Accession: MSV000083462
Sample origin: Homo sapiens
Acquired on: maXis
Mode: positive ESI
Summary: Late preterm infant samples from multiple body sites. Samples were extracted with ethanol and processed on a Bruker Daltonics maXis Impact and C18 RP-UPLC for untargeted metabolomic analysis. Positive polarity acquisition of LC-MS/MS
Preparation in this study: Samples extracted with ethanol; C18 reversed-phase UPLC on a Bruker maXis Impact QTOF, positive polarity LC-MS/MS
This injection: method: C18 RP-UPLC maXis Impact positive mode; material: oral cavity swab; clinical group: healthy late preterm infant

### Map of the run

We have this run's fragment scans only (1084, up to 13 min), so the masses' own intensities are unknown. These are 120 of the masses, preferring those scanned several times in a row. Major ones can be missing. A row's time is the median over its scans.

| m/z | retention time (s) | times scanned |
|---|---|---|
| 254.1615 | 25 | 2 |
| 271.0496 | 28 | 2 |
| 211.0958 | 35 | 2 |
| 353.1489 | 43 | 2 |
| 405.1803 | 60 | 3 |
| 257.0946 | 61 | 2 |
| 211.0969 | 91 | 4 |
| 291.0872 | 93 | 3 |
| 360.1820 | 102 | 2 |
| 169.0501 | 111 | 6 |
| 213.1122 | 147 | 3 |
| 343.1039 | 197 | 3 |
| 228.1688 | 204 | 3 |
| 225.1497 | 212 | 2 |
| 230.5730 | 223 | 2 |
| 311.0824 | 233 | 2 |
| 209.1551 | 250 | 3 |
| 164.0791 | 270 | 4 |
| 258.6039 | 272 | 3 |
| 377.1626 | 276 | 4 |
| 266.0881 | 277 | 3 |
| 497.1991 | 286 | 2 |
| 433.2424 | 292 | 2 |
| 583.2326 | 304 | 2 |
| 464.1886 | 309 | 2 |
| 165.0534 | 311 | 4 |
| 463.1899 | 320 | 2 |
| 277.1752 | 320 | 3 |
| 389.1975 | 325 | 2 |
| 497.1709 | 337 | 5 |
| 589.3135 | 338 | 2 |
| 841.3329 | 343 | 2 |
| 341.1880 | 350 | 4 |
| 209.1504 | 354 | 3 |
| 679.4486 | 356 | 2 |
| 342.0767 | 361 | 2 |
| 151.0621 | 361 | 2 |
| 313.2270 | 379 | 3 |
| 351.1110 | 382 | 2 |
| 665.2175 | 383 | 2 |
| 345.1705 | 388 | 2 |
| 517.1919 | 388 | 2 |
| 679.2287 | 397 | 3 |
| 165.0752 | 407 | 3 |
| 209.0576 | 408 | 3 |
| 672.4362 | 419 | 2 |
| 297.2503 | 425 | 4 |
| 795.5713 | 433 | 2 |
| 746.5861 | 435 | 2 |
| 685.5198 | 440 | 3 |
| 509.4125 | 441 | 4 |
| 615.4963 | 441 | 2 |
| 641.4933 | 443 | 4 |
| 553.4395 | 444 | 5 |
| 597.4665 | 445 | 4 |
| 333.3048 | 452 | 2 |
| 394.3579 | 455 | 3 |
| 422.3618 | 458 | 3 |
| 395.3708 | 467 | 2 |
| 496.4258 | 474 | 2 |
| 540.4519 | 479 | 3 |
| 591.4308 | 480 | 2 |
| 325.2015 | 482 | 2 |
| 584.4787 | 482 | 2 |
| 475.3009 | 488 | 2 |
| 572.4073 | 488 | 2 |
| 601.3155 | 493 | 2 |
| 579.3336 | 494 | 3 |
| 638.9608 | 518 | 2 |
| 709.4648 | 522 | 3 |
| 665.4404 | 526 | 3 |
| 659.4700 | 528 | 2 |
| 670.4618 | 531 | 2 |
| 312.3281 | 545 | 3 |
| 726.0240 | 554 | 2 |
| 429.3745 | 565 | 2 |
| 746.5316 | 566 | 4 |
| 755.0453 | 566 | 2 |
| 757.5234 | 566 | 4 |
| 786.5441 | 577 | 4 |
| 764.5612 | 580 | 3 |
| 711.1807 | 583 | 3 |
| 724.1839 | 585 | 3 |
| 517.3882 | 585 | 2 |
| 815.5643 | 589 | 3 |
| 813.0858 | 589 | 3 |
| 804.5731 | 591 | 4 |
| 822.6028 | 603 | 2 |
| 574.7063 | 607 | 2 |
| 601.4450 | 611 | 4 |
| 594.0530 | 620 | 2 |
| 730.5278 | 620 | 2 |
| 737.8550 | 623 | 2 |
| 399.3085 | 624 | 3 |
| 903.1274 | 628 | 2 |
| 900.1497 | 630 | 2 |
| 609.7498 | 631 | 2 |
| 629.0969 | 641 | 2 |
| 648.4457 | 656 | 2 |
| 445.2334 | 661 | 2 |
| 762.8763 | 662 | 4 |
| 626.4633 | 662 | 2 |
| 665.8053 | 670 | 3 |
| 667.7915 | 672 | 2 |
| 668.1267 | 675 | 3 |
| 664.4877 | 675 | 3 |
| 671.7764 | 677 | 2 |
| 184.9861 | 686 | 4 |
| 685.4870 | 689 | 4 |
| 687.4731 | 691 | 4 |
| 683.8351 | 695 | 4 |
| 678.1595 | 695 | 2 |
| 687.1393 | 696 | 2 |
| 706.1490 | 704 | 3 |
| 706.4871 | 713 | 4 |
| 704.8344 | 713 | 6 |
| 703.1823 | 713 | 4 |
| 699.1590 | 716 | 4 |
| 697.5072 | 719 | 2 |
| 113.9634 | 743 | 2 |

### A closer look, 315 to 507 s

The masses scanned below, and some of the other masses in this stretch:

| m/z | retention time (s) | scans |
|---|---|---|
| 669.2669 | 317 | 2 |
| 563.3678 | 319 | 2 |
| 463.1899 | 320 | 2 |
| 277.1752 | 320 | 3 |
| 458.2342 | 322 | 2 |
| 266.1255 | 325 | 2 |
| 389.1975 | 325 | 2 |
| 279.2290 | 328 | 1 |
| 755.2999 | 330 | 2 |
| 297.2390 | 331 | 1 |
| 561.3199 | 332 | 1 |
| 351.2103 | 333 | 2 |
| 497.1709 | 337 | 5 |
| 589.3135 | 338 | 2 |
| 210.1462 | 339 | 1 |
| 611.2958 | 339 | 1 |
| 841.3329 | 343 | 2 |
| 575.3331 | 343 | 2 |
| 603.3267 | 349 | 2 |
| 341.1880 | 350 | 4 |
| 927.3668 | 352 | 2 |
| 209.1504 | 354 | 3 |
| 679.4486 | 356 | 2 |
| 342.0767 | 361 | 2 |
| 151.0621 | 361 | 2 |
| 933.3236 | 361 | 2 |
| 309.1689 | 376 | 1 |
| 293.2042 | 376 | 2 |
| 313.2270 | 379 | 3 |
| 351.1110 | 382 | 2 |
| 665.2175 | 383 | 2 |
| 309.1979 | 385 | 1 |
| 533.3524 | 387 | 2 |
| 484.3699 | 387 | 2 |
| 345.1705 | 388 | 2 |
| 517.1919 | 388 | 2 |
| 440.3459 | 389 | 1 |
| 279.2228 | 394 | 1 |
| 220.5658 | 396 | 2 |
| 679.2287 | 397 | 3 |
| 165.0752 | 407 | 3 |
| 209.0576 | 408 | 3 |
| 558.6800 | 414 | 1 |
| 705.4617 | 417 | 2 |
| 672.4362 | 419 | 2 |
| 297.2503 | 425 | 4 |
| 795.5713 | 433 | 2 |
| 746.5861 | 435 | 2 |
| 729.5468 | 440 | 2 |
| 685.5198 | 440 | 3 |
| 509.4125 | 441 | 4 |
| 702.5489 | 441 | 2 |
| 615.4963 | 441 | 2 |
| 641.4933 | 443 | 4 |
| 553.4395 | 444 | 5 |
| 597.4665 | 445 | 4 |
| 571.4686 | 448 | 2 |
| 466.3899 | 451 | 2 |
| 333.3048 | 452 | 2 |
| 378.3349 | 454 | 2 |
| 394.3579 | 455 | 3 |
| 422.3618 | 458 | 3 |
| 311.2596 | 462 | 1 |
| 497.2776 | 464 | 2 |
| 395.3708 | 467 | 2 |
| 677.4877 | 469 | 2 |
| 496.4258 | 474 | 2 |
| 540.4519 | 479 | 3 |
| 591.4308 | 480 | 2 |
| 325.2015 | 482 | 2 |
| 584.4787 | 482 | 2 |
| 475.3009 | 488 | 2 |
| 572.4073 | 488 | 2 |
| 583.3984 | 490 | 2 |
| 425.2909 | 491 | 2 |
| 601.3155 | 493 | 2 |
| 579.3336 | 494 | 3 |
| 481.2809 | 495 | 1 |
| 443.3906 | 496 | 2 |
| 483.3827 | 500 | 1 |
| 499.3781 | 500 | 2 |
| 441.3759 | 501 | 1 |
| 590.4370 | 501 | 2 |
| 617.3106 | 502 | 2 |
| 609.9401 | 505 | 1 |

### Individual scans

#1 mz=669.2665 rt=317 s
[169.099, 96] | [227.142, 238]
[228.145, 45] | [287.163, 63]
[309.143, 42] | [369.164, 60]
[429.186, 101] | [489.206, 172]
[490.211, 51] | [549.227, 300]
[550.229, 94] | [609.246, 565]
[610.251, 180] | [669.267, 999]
Mass differences fit C2H4O2 to 609.246.

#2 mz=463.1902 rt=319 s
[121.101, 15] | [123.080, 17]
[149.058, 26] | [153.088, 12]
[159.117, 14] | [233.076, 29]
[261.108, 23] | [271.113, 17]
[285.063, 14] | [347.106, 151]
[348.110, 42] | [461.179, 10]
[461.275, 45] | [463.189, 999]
Small ions: 159.117 C12H15+, 121.101 C9H13+.

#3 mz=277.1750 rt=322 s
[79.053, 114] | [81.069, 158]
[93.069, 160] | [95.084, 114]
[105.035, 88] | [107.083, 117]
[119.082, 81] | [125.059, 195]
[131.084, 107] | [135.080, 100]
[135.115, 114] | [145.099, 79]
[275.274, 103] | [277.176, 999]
No annotation.

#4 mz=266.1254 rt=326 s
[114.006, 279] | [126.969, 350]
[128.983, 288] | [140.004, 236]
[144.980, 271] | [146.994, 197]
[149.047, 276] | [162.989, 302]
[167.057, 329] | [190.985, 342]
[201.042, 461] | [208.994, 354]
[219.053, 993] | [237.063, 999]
Unassigned.

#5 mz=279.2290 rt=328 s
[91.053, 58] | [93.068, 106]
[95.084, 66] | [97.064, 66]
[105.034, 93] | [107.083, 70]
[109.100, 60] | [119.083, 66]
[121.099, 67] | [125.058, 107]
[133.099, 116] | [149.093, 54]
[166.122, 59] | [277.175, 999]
Unassigned.

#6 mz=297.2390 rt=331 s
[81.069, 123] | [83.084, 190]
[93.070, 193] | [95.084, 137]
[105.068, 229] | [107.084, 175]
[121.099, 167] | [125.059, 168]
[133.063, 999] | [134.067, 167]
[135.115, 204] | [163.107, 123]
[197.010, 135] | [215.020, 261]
Small ions: 93.070 C7H9+, 81.069 C6H9+.

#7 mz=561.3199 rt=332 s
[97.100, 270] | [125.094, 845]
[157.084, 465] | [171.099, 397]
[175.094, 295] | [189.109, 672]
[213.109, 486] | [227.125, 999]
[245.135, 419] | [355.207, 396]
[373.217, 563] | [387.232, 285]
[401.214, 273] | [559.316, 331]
Best ion formula, uncertain: C33H46NaO6+. Another ion of the same compound would help confirm this.
Peaks: 125.094 C6H14NaO+ | 157.084 C6H14NaO3+ | 171.099 C7H16NaO3+ | 213.109 C9H18NaO4+ | 227.125 C10H20NaO4+ | 245.135 C10H22NaO5+ | 373.217 C26H29O2+

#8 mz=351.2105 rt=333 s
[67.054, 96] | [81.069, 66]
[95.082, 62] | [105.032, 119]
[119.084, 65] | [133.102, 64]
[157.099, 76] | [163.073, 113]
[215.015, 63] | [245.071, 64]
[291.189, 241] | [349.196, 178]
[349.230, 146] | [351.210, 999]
Mass differences fit C2H4O2 to 291.189. Small ions: 133.102 C10H13+, 81.069 C6H9+, 67.054 C5H7+.

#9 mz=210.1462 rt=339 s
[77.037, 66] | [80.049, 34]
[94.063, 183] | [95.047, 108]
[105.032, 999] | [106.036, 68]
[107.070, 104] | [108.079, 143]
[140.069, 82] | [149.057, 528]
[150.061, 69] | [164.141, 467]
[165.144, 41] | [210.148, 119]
Mass differences fit CH2O2 to 164.141. Small ions: 107.070 C4H11O3+.

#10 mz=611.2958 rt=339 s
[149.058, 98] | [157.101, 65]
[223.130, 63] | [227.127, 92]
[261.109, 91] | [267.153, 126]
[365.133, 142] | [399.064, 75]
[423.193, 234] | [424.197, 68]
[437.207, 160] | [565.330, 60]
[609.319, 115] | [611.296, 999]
Small ions: 157.101 C12H13+.

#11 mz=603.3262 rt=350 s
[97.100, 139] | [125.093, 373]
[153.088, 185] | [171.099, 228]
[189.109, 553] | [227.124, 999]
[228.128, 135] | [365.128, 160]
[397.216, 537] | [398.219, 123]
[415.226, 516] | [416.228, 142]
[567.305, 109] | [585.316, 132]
Mass differences fit H2O to 585.316, 2 H2O to 567.305.

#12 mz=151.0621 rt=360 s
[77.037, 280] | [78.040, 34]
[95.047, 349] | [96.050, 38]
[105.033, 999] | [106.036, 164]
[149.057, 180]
C6H7N4O+; most likely C6H6N4O as [M+H]+. No structure assigned.
Peaks: 95.047 C4H5N3+• | 105.033 C5H3N3+•

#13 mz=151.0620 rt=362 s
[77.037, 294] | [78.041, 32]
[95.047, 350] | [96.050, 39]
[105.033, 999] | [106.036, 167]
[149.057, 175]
C6H7N4O+; most likely C6H6N4O as [M+H]+. No structure assigned.
Peaks: 95.047 C4H5N3+• | 105.033 C5H3N3+•

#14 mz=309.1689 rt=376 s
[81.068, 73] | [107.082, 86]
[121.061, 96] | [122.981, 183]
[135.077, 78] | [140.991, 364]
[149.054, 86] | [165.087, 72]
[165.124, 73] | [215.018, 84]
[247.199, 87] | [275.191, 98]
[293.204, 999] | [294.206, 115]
Small ions: 165.124 C6H17N2O3+.

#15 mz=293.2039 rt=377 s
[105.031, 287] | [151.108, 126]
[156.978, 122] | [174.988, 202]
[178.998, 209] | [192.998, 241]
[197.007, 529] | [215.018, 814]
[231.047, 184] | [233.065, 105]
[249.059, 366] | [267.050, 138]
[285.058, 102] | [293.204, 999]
Unknown.

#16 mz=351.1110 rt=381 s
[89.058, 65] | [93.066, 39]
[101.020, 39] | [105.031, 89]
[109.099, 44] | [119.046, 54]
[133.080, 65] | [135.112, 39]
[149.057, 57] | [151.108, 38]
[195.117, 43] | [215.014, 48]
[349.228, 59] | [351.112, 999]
Small ions: 151.108 C5H15N2O3+, 135.112 C5H15N2O2+.

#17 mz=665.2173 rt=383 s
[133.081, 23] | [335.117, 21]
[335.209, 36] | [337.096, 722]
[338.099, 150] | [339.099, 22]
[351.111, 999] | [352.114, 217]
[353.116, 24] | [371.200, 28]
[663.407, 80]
Formula candidates: C25H37N4O17+, score 0.11.

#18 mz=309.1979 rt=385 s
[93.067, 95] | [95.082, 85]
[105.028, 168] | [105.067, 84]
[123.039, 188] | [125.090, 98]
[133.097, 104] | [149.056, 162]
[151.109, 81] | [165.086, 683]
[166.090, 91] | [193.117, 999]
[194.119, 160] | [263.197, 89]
Unknown.

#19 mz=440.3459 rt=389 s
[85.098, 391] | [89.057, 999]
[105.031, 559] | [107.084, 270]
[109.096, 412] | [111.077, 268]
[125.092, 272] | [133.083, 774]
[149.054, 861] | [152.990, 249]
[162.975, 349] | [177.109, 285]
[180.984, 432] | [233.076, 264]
Unassigned.

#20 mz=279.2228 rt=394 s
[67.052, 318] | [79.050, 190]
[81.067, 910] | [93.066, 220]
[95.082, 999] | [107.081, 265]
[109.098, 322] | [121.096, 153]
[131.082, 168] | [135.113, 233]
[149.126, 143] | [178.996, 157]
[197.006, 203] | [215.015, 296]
Not annotated.

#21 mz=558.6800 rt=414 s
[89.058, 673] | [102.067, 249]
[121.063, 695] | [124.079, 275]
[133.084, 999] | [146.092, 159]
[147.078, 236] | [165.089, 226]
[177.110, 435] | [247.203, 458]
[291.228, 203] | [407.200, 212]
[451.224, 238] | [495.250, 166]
Small ions: 146.092 C5H12N3O2+.

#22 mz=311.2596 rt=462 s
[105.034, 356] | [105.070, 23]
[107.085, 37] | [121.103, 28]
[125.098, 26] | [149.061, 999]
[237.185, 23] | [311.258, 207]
Precursor ion composition C19H35O3+; no structure assigned.
Peaks: 105.034 C7H5O+ | 311.258 C19H35O3+ precursor

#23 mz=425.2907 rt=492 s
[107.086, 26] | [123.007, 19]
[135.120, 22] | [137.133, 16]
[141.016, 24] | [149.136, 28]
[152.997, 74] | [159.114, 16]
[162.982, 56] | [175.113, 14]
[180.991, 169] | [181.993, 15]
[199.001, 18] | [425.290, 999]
Small ions: 137.133 C10H17+, 107.086 C8H11+.

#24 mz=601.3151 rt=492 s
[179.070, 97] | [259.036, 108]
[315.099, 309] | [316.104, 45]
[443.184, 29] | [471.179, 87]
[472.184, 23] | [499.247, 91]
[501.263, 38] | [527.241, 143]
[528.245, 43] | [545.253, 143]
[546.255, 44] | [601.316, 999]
C28H51NaO10P+; most likely C28H51O10P as [M+Na]+. No structure assigned.
Peaks: 179.070 C10H11O3+ | 499.247 C25H40O8P+ | 501.263 C25H42O8P+ | 527.241 C24H41NaO9P+ loss of C4H10O | 601.316 C28H51NaO10P+ precursor

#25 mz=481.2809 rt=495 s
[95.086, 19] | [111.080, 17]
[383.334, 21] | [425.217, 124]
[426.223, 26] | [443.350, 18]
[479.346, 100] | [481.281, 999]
C24H42NaO8+; most likely C24H42O8 as [M+Na]+. No structure assigned. Another ion of the same compound would help confirm this.
Peaks: 95.086 C7H11+ | 111.080 C7H11O+ | 425.217 C20H34NaO8+ loss of C4H8 | 481.281 C24H42NaO8+ precursor

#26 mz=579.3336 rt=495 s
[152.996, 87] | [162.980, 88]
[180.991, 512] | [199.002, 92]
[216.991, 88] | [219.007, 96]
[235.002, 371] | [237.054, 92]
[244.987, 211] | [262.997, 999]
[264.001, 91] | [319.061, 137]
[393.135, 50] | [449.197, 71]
Elutes with scan 24, and the two masses fit one molecule, C28H51O10P, as [M+Na]+ there and [M+H]+ here. The ion is then C28H52O10P+.

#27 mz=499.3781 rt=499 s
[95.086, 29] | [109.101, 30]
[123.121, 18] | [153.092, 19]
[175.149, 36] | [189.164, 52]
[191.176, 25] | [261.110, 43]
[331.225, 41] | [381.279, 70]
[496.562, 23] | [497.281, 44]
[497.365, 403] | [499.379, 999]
Best ion formula, uncertain: C32H51O4+. A better scan would help confirm this.

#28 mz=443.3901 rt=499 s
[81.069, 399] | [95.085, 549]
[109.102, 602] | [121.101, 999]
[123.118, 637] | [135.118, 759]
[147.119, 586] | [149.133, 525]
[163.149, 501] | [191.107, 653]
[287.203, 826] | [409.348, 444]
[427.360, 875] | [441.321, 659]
The ion is C30H51O2+.

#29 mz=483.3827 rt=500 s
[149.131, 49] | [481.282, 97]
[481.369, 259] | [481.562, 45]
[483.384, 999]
The ion is C30H52NaO3+. A better scan would help confirm this.

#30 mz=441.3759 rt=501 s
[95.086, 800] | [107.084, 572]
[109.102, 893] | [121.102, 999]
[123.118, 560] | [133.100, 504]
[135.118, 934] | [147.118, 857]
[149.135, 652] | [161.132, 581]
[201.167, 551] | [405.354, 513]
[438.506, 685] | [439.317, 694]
The ion is C30H49O2+.

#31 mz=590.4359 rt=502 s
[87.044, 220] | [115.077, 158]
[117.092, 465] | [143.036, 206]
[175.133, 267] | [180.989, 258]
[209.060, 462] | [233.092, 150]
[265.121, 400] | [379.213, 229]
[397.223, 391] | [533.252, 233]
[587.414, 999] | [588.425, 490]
Small ions: 117.092 C6H13O2+, 87.044 C4H7O2+.

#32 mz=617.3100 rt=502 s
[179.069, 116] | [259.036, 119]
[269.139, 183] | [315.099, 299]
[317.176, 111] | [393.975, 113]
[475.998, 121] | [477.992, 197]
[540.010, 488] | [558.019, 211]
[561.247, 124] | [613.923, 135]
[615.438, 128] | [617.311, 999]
Mass differences fit C4H8 to 561.247.

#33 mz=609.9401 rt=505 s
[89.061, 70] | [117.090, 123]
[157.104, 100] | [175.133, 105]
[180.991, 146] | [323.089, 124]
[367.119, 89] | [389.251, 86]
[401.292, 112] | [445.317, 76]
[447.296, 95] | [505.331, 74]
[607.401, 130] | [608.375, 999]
Unassigned.

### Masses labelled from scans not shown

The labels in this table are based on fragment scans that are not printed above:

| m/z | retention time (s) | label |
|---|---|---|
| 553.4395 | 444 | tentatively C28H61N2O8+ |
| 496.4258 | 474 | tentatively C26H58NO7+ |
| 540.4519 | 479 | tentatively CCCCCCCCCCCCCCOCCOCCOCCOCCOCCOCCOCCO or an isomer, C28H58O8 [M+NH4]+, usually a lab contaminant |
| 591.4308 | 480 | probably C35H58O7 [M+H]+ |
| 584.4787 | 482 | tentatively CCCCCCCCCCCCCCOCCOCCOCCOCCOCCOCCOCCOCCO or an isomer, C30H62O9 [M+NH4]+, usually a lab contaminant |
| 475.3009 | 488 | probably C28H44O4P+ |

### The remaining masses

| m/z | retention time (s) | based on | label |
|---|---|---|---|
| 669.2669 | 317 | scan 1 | no label |
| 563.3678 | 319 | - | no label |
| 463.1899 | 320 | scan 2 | no label |
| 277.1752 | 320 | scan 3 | no label |
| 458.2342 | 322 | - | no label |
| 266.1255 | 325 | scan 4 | no label |
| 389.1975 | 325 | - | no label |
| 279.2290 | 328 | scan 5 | no label |
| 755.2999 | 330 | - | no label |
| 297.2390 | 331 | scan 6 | no label |
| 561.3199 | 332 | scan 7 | tentatively C33H46NaO6+ |
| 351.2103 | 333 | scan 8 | no label |
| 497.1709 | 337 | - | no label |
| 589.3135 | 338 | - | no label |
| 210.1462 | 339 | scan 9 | no label |
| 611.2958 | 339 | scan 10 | no label |
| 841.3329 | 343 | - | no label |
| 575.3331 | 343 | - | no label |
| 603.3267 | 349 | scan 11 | no label |
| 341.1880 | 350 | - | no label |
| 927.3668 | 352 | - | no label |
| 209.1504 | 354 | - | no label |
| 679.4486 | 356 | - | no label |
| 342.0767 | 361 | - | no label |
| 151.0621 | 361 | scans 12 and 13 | probably C6H6N4O [M+H]+ |
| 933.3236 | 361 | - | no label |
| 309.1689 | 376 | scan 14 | no label |
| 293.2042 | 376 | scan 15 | no label |
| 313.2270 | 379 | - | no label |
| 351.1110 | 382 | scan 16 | no label |
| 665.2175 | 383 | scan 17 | no label |
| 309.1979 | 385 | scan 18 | no label |
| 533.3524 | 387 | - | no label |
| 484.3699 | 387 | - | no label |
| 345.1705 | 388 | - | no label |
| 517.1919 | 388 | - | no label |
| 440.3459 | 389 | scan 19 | no label |
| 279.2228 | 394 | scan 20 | no label |
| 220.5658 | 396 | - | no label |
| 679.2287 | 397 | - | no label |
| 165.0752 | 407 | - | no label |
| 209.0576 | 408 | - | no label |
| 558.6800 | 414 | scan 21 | no label |
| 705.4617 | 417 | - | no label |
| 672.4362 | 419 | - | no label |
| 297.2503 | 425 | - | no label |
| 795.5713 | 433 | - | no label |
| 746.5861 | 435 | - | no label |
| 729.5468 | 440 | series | probably an ethoxylated polymer, in a series 44.026 Da apart in neutral mass |
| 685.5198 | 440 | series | probably an ethoxylated polymer, in a series 44.026 Da apart in neutral mass |
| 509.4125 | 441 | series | probably an ethoxylated polymer, in a series 44.026 Da apart in neutral mass |
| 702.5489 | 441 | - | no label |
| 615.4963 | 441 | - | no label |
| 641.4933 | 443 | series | probably an ethoxylated polymer, in a series 44.026 Da apart in neutral mass |
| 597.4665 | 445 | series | probably an ethoxylated polymer, in a series 44.026 Da apart in neutral mass |
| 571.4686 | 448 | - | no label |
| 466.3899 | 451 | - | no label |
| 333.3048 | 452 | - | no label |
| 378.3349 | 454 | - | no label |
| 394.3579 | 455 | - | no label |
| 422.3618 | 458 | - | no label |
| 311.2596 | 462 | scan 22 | C19H35O3+ |
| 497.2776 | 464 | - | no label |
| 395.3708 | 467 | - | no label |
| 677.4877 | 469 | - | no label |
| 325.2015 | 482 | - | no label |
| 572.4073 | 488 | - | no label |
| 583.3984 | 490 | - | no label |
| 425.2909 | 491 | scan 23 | no label |
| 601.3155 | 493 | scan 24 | probably C28H51O10P [M+Na]+ |
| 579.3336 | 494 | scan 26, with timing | probably [M+H]+ of the molecule that gives 601.3155 (C28H51O10P) |
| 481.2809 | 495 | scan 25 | probably C24H42O8 [M+Na]+ |
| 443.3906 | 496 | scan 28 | probably C30H51O2+ |
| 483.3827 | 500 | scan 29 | probably C30H52NaO3+ |
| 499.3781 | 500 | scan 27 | tentatively C32H51O4+ |
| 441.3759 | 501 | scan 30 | probably C30H49O2+ |
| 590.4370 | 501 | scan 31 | no label |
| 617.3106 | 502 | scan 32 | no label |
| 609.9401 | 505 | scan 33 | no label |

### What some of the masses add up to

- At 493 s, 2 masses probably come from one molecule, C28H51O10P: 601.3155 [M+Na]+ and 579.3336 [M+H]+.